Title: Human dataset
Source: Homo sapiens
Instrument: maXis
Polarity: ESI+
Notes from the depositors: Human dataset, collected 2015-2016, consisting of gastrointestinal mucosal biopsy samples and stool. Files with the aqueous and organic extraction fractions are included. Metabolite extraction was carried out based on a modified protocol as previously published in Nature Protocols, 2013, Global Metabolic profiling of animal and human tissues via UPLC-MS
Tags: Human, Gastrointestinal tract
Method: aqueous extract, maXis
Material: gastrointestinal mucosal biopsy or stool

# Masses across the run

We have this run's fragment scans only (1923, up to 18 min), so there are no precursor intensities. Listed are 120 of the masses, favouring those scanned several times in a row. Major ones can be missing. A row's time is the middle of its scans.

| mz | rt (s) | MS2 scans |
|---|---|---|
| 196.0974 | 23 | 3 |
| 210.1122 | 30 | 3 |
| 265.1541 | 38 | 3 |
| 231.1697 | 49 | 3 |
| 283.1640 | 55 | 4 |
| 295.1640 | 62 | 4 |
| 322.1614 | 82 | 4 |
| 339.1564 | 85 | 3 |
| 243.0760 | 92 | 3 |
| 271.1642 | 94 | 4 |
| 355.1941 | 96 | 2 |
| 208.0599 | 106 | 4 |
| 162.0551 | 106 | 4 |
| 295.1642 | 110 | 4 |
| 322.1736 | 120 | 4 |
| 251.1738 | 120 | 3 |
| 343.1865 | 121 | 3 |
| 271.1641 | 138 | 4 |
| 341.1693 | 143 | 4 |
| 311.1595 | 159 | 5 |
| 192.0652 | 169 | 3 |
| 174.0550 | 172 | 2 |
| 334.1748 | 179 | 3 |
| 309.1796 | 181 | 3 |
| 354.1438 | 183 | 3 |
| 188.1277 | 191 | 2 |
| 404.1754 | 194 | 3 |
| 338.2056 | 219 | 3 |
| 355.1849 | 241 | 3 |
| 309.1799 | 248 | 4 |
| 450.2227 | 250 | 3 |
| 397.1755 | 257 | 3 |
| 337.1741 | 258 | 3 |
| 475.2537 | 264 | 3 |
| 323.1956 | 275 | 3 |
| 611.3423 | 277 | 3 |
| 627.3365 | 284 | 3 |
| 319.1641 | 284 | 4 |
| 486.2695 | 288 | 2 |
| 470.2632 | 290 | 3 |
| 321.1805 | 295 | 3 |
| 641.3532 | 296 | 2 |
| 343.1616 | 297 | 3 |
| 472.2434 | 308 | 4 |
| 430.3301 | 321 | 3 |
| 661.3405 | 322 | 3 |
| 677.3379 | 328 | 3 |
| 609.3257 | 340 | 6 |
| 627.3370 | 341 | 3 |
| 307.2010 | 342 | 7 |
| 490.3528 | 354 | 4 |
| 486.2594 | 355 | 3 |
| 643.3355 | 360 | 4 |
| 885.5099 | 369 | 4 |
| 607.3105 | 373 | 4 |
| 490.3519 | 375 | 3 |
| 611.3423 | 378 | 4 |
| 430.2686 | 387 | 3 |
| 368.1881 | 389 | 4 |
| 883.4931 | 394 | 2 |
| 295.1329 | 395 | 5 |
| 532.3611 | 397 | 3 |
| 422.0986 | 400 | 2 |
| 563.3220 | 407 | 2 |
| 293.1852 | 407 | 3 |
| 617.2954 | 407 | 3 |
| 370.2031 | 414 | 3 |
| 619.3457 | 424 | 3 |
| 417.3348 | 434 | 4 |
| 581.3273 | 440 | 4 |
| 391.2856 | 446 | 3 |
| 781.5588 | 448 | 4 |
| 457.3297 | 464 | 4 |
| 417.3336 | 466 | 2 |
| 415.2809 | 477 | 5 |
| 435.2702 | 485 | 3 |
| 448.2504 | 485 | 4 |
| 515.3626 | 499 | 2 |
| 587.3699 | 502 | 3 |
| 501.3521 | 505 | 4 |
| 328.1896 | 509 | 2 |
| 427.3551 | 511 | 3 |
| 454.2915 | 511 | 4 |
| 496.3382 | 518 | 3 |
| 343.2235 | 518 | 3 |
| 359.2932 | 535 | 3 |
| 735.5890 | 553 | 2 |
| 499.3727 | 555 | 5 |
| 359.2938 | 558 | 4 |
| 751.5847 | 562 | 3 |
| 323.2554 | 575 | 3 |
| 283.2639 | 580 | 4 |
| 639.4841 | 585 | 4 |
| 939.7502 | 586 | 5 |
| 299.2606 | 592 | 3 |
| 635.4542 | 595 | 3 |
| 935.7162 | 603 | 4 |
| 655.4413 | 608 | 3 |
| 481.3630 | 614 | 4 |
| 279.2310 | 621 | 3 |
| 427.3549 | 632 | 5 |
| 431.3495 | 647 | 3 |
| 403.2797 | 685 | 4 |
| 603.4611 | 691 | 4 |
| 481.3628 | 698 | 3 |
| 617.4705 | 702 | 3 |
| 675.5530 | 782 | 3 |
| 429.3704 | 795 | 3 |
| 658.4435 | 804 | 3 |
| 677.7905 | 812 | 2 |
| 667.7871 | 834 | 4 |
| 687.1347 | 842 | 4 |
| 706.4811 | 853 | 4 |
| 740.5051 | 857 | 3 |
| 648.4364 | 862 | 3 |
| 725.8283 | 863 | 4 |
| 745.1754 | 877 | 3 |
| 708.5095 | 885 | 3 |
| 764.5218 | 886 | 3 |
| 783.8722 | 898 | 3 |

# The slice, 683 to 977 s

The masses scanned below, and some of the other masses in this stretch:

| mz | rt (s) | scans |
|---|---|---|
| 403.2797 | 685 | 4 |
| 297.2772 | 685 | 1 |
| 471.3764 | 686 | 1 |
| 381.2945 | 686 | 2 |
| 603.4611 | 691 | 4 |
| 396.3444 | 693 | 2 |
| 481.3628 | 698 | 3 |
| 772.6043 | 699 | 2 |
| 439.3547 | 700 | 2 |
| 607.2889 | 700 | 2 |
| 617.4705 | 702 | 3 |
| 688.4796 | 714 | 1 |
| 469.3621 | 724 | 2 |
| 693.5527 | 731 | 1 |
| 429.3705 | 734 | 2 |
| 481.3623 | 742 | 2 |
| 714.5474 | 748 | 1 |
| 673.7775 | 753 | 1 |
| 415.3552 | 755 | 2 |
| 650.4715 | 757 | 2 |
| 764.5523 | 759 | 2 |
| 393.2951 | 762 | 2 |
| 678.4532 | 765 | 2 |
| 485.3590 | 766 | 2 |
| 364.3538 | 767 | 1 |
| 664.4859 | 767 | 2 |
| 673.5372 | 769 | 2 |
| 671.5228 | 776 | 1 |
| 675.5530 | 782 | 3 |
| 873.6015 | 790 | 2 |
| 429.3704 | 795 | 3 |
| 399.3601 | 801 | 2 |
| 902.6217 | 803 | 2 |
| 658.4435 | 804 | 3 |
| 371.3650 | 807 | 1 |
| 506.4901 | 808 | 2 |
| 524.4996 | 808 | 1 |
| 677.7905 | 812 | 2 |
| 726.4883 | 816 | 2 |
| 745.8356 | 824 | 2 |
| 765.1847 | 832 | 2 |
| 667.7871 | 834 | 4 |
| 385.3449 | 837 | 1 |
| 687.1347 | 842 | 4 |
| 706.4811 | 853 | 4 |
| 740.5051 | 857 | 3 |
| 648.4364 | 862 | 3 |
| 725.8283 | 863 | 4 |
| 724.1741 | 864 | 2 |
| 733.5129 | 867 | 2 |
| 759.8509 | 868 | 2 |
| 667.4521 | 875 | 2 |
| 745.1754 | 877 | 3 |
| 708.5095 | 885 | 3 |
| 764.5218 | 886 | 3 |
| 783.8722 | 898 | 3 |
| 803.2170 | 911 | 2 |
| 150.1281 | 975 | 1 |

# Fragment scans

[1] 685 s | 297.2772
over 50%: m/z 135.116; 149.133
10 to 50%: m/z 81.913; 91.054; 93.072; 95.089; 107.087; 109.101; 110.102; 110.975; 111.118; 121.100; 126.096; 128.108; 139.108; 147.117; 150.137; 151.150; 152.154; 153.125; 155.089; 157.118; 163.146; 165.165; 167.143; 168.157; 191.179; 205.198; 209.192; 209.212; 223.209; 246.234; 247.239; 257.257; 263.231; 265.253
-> Assigned ions: 265.253 C18H33O+, 167.143 C11H19O+, 149.133 C11H17+, 135.116 C10H15+, 109.101 C8H13+, 91.054 C7H7+. Ion formula C19H37O2+; adduct and structure open.

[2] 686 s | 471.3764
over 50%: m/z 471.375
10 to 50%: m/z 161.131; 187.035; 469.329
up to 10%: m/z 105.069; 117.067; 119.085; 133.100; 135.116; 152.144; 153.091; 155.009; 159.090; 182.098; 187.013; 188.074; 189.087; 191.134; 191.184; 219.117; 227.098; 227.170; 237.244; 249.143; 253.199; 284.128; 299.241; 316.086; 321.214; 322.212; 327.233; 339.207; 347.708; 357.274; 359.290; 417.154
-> Small ions: 135.116 C10H15+, 133.100 C10H13+, 119.085 C9H11+. Formula: undetermined. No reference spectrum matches.

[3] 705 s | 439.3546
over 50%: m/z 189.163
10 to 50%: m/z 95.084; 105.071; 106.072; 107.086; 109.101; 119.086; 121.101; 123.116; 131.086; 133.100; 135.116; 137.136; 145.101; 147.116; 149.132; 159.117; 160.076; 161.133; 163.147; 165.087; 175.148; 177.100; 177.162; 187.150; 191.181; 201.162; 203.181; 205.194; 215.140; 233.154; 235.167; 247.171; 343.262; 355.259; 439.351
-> Assigned product ions: 189.163 C14H21+, 175.148 C13H19+, 161.133 C12H17+, 121.101 C9H13+. Ion formula C30H47O2+; adduct and structure open. Estimated probability 1.00.

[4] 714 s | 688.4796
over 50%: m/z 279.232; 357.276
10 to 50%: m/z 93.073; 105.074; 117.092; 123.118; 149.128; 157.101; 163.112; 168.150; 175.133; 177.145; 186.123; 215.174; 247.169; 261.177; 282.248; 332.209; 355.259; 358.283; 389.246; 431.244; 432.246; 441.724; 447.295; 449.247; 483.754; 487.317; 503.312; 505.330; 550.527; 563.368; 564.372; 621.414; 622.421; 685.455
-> Small ions: 163.112 C11H15O+, 157.101 C12H13+, 123.118 C9H15+, 117.092 C6H13O2+. Formula: undetermined. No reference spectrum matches.

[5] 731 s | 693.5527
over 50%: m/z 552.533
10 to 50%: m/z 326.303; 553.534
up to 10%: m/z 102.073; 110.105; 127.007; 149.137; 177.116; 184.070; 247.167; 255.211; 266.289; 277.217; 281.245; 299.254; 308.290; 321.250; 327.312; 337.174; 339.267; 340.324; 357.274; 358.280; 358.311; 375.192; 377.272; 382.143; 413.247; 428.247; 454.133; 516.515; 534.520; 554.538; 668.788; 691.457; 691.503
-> Neutral losses: C2H8NO4P to 552.533. Assigned ions: 552.533 C35H70NO3+, 357.274 C19H37N2O4+, 326.303 C20H40NO2+. Probably PE-Cer 35:0;O3, C37H77N2O7P, as [M+H]+. Estimated probability 0.88.

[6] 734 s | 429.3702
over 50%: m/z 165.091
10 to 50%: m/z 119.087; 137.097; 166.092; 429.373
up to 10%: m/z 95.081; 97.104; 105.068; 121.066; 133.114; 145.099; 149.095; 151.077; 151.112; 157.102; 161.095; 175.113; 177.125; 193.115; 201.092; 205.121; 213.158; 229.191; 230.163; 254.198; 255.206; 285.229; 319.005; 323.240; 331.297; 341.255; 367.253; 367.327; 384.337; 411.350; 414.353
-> Assigned ions: 331.297 C23H39O+, 205.121 C13H17O2+, 165.091 C10H13O2+, 137.097 C9H13O+. Ion formula C29H49O2+; adduct and structure open. Estimated probability 0.96.

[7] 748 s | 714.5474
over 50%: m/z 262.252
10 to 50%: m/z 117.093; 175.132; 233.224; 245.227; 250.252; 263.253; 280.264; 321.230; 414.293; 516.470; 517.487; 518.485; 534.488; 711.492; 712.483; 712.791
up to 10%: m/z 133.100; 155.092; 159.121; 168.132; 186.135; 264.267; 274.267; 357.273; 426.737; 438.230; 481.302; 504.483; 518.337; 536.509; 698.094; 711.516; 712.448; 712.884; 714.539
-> Neutral losses: C6H12O6 to 534.488. Probably HexCer 34:2;O3, C40H75NO9, as [M+H]+. Estimated probability 0.77.

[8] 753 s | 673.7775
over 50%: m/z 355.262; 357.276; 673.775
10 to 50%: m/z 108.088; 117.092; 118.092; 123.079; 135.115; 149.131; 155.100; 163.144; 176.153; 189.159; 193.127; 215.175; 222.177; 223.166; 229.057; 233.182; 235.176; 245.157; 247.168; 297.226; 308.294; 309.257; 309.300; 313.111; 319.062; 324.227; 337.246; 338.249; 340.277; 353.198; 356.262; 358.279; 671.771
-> Small ions: 163.144 C7H19N2O2+, 117.092 C6H13O2+. Formula: undetermined. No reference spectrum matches.

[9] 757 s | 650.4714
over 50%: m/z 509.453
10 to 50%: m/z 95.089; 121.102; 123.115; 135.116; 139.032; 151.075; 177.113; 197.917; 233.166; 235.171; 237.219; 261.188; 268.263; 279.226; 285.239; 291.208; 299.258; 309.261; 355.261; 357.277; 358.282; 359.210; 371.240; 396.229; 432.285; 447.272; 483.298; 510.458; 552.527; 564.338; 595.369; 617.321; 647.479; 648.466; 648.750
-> Fragment formulas: 509.453 C32H61O4+, 357.277 C24H37O2+, 299.258 C18H35O3+. Level 3: PE 29:0 | C34H68NO8P | [M+H]+.

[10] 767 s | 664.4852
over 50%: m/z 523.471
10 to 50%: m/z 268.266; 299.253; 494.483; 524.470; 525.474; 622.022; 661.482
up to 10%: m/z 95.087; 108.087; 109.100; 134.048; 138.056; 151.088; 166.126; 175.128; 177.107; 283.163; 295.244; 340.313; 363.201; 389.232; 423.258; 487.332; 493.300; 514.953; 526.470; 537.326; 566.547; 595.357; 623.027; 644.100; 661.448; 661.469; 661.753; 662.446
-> Assigned ions: 524.470 C32H62NO4+, 523.471 C33H63O4+. PE 30:0, C35H70NO8P, [M+H]+; phosphatidylethanolamine by its class-specific fragments. Only the total of carbons and double bonds is known.

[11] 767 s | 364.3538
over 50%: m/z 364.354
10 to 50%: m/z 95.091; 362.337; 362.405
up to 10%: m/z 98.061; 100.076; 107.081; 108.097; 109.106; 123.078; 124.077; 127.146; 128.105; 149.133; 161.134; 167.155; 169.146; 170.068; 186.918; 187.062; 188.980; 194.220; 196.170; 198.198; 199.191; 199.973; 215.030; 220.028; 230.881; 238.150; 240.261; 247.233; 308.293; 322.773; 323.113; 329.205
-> Neutral losses: C4H8 to 308.293. Small ions: 149.133 C11H17+, 107.081 C3H11N2O2+, 100.076 C5H10NO+, 98.061 C5H8NO+. Formula: undetermined. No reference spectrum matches.

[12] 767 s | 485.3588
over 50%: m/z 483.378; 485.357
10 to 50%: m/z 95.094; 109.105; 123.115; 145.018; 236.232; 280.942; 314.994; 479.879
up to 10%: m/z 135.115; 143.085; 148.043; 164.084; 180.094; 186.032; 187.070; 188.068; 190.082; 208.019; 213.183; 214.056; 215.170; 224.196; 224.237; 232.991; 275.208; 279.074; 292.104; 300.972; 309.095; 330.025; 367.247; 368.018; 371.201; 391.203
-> Small ions: 143.085 C11H11+. Formula: undetermined. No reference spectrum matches.

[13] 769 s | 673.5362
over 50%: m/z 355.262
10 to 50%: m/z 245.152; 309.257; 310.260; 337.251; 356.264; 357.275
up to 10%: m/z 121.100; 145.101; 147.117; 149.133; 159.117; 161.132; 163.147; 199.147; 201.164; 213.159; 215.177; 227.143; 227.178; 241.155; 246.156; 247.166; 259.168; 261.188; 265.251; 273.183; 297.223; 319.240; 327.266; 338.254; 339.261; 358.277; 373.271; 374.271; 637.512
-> Peaks explained: 355.262 C24H35O2+, 309.257 C23H33+. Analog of *OC1CCC2(C)C(C1)CC(O)C1C2CC(O)C2(C)C(C(C)CCC(=O)O)CCC12 with * = one 12:1 acyl chain; mass difference +84.0939, +C6H12. Likely C42H72O6, observed as [M+H]+. Probably C6H12 more (longer chain); the site is not known. The link is tentative.

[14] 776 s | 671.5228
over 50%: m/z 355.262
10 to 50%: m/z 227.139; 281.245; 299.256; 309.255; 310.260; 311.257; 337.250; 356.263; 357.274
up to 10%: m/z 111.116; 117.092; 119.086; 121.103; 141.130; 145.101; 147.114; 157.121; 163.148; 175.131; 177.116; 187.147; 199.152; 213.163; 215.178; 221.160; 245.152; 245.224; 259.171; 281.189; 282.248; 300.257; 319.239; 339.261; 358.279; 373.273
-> Fragments: 355.262 C24H35O2+, 337.250 C24H33O+, 309.255 C23H33+. Ion C42H71O6+, likely [M+H]+ of C42H70O6; structure open. Estimated probability 0.91. Likely class: Steroids and steroid derivatives.

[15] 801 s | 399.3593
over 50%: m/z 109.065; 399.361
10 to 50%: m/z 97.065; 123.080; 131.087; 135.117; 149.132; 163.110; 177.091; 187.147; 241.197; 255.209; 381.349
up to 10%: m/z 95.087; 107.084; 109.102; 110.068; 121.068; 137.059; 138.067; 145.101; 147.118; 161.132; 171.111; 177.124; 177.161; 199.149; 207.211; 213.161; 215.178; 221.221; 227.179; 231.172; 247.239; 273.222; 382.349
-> Fragment formulas: 109.065 C7H9O+, 97.065 C6H9O+. Ion C28H47O+, likely [M+H]+ of C28H46O; structure open. Estimated probability 0.94. Likely class: Steroids and steroid derivatives.
Possible structures for C28H46O [M+H]+ (probability):
21% 5-campestenone, CC(C)C(C)CCC(C)C1CCC2C3CC=C4CC(=O)CCC4(C)C3CCC12C
13% CCC(C)CCCC(C)C1CCC2C3CCC4=CC(=O)CCC4(C)C3CCC12C
7% CCC(CCCC1CCC2C3CCC4=CC(=O)CCC4(C)C3CCC12C)C(C)C
6% CC(C)CCCC(C)C1CCC2C3C(C)CC4=CC(=O)CCC4(C)C3CCC12C
5% CC(C)CCCC(C)C1CCC2(C)C3CCC4=CC(=O)CCC4(C)C3CCC12C
48% not listed

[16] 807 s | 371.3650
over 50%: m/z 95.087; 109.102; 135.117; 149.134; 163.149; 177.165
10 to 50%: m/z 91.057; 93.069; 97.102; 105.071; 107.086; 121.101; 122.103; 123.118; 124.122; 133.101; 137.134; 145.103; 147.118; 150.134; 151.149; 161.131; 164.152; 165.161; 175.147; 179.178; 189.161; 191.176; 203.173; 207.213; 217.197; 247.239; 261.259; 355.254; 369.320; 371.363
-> Fragments: 177.165 C13H21+, 163.149 C12H19+, 135.117 C10H15+. Ion formula C27H47+; adduct and structure open.

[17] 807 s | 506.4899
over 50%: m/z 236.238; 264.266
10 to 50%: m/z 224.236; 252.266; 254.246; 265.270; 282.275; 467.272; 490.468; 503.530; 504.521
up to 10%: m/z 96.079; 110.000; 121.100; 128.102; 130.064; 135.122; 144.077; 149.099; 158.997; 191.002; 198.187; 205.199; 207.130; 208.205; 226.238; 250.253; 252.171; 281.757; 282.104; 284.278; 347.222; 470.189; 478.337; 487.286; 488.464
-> Fragment formulas: 250.253 C17H32N+, 236.238 C16H30N+, 224.236 C15H30N+. Cer 33:1;O2, C33H65NO3, [M+H-H2O]+; ceramide by its class-specific fragments.

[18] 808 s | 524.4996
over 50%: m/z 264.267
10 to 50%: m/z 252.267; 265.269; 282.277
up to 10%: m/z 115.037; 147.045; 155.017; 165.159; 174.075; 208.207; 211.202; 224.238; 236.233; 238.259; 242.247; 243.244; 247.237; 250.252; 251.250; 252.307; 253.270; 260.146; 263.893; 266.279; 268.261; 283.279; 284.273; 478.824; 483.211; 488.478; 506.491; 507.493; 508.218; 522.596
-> Appears at about the same time as scan 17, and together they fit one molecule, C33H65NO3, as [M+H-H2O]+ there and [M+H]+ here. Fragments: 506.491 C33H64NO2+, 282.277 C18H36NO+, 264.267 C18H34N+, 252.267 C17H34N+. Fragments are those of a ceramide. Mass fits Cer 18:1;O2/15:0, C33H65NO3, as [M+H]+.

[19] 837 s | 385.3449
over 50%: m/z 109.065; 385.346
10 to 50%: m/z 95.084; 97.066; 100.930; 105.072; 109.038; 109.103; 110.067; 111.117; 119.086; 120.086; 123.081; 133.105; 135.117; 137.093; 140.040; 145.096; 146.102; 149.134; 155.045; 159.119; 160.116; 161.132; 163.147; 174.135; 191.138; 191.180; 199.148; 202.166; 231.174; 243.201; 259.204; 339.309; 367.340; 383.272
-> Fragment formulas: 231.174 C16H23O+, 199.148 C15H19+, 161.132 C12H17+, 135.117 C10H15+, 123.081 C8H11O+, 109.065 C7H9O+. Ion formula C27H45O+; adduct and structure open.

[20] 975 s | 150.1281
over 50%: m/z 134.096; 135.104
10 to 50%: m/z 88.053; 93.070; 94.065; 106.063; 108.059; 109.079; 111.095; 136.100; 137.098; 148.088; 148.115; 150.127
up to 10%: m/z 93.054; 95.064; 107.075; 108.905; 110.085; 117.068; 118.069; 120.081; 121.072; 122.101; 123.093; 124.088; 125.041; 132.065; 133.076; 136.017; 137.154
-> Neutral losses: C4H8 to 94.065. Fragment formulas: 134.096 C9H12N+, 94.065 C6H8N+, 93.070 C7H9+. Best ion formula, uncertain: C10H16N+. Estimated probability 0.82.

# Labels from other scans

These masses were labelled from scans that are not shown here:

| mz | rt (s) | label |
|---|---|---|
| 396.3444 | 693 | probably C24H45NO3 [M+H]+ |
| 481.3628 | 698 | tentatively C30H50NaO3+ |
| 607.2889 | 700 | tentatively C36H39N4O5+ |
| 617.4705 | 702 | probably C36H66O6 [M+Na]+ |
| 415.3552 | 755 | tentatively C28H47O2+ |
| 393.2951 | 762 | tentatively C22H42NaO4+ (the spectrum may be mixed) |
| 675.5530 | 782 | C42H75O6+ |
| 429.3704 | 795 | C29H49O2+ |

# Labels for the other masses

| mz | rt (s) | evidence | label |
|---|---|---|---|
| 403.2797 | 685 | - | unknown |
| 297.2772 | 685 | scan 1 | probably C19H37O2+ |
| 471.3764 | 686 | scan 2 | unknown |
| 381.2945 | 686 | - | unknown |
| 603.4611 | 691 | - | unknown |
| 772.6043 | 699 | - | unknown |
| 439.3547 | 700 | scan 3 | C30H47O2+ |
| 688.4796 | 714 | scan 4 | unknown |
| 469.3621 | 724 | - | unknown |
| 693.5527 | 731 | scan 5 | likely PE-Cer 35:0;O3, C37H77N2O7P [M+H]+ |
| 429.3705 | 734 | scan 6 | C29H49O2+ |
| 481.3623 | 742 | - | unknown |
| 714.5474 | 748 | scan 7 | likely HexCer 34:2;O3, C40H75NO9 [M+H]+ |
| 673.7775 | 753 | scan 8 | unknown |
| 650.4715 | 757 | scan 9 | PE 29:0, C34H68NO8P [M+H]+ |
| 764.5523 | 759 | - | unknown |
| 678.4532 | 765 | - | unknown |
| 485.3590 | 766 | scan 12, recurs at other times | unknown (perhaps background, or a peak's tail) |
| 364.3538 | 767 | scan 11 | unknown |
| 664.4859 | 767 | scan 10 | PE 30:0, C35H70NO8P [M+H]+ |
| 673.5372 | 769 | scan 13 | probably C42H72O6 [M+H]+ |
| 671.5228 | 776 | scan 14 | probably C42H70O6 [M+H]+ |
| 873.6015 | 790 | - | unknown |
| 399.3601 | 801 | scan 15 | probably C28H46O [M+H]+ |
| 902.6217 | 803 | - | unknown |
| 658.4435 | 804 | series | probably an ethoxylated polymer, one of a series 44.026 Da apart in neutral mass |
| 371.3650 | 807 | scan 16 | probably C27H47+ |
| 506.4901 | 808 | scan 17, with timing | probably [M+H-H2O]+ of the molecule that gives 524.4996 (Cer 18:1;O2/15:0) |
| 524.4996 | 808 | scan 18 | Cer 18:1;O2/15:0, C33H65NO3 [M+H]+ |
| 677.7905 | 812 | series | probably an ethoxylated polymer, one of a series 44.026 Da apart in neutral mass |
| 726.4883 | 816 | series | probably an ethoxylated polymer, one of a series 44.026 Da apart in neutral mass |
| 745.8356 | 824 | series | probably an ethoxylated polymer, one of a series 44.026 Da apart in neutral mass |
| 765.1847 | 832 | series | probably an ethoxylated polymer, one of a series 44.026 Da apart in neutral mass |
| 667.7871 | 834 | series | probably an ethoxylated polymer, one of a series 44.026 Da apart in neutral mass |
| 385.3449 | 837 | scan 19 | probably C27H45O+ |
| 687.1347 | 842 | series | probably an ethoxylated polymer, one of a series 44.026 Da apart in neutral mass |
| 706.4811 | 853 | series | probably an ethoxylated polymer, one of a series 44.026 Da apart in neutral mass |
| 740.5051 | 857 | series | probably an ethoxylated polymer, one of a series 44.026 Da apart in neutral mass |
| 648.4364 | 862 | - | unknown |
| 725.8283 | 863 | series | probably an ethoxylated polymer, one of a series 44.026 Da apart in neutral mass |
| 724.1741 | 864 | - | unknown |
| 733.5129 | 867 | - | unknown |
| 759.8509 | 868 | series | probably an ethoxylated polymer, one of a series 44.026 Da apart in neutral mass |
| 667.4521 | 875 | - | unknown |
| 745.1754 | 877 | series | probably an ethoxylated polymer, one of a series 44.026 Da apart in neutral mass |
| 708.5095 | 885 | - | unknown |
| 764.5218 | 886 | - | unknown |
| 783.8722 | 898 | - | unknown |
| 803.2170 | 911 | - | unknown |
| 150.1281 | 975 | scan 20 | tentatively C10H16N+ |

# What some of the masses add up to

- At 808 s, 2 masses probably come from one molecule, Cer 18:1;O2/15:0 (C33H65NO3): 524.4996 [M+H]+ and 506.4901 [M+H-H2O]+.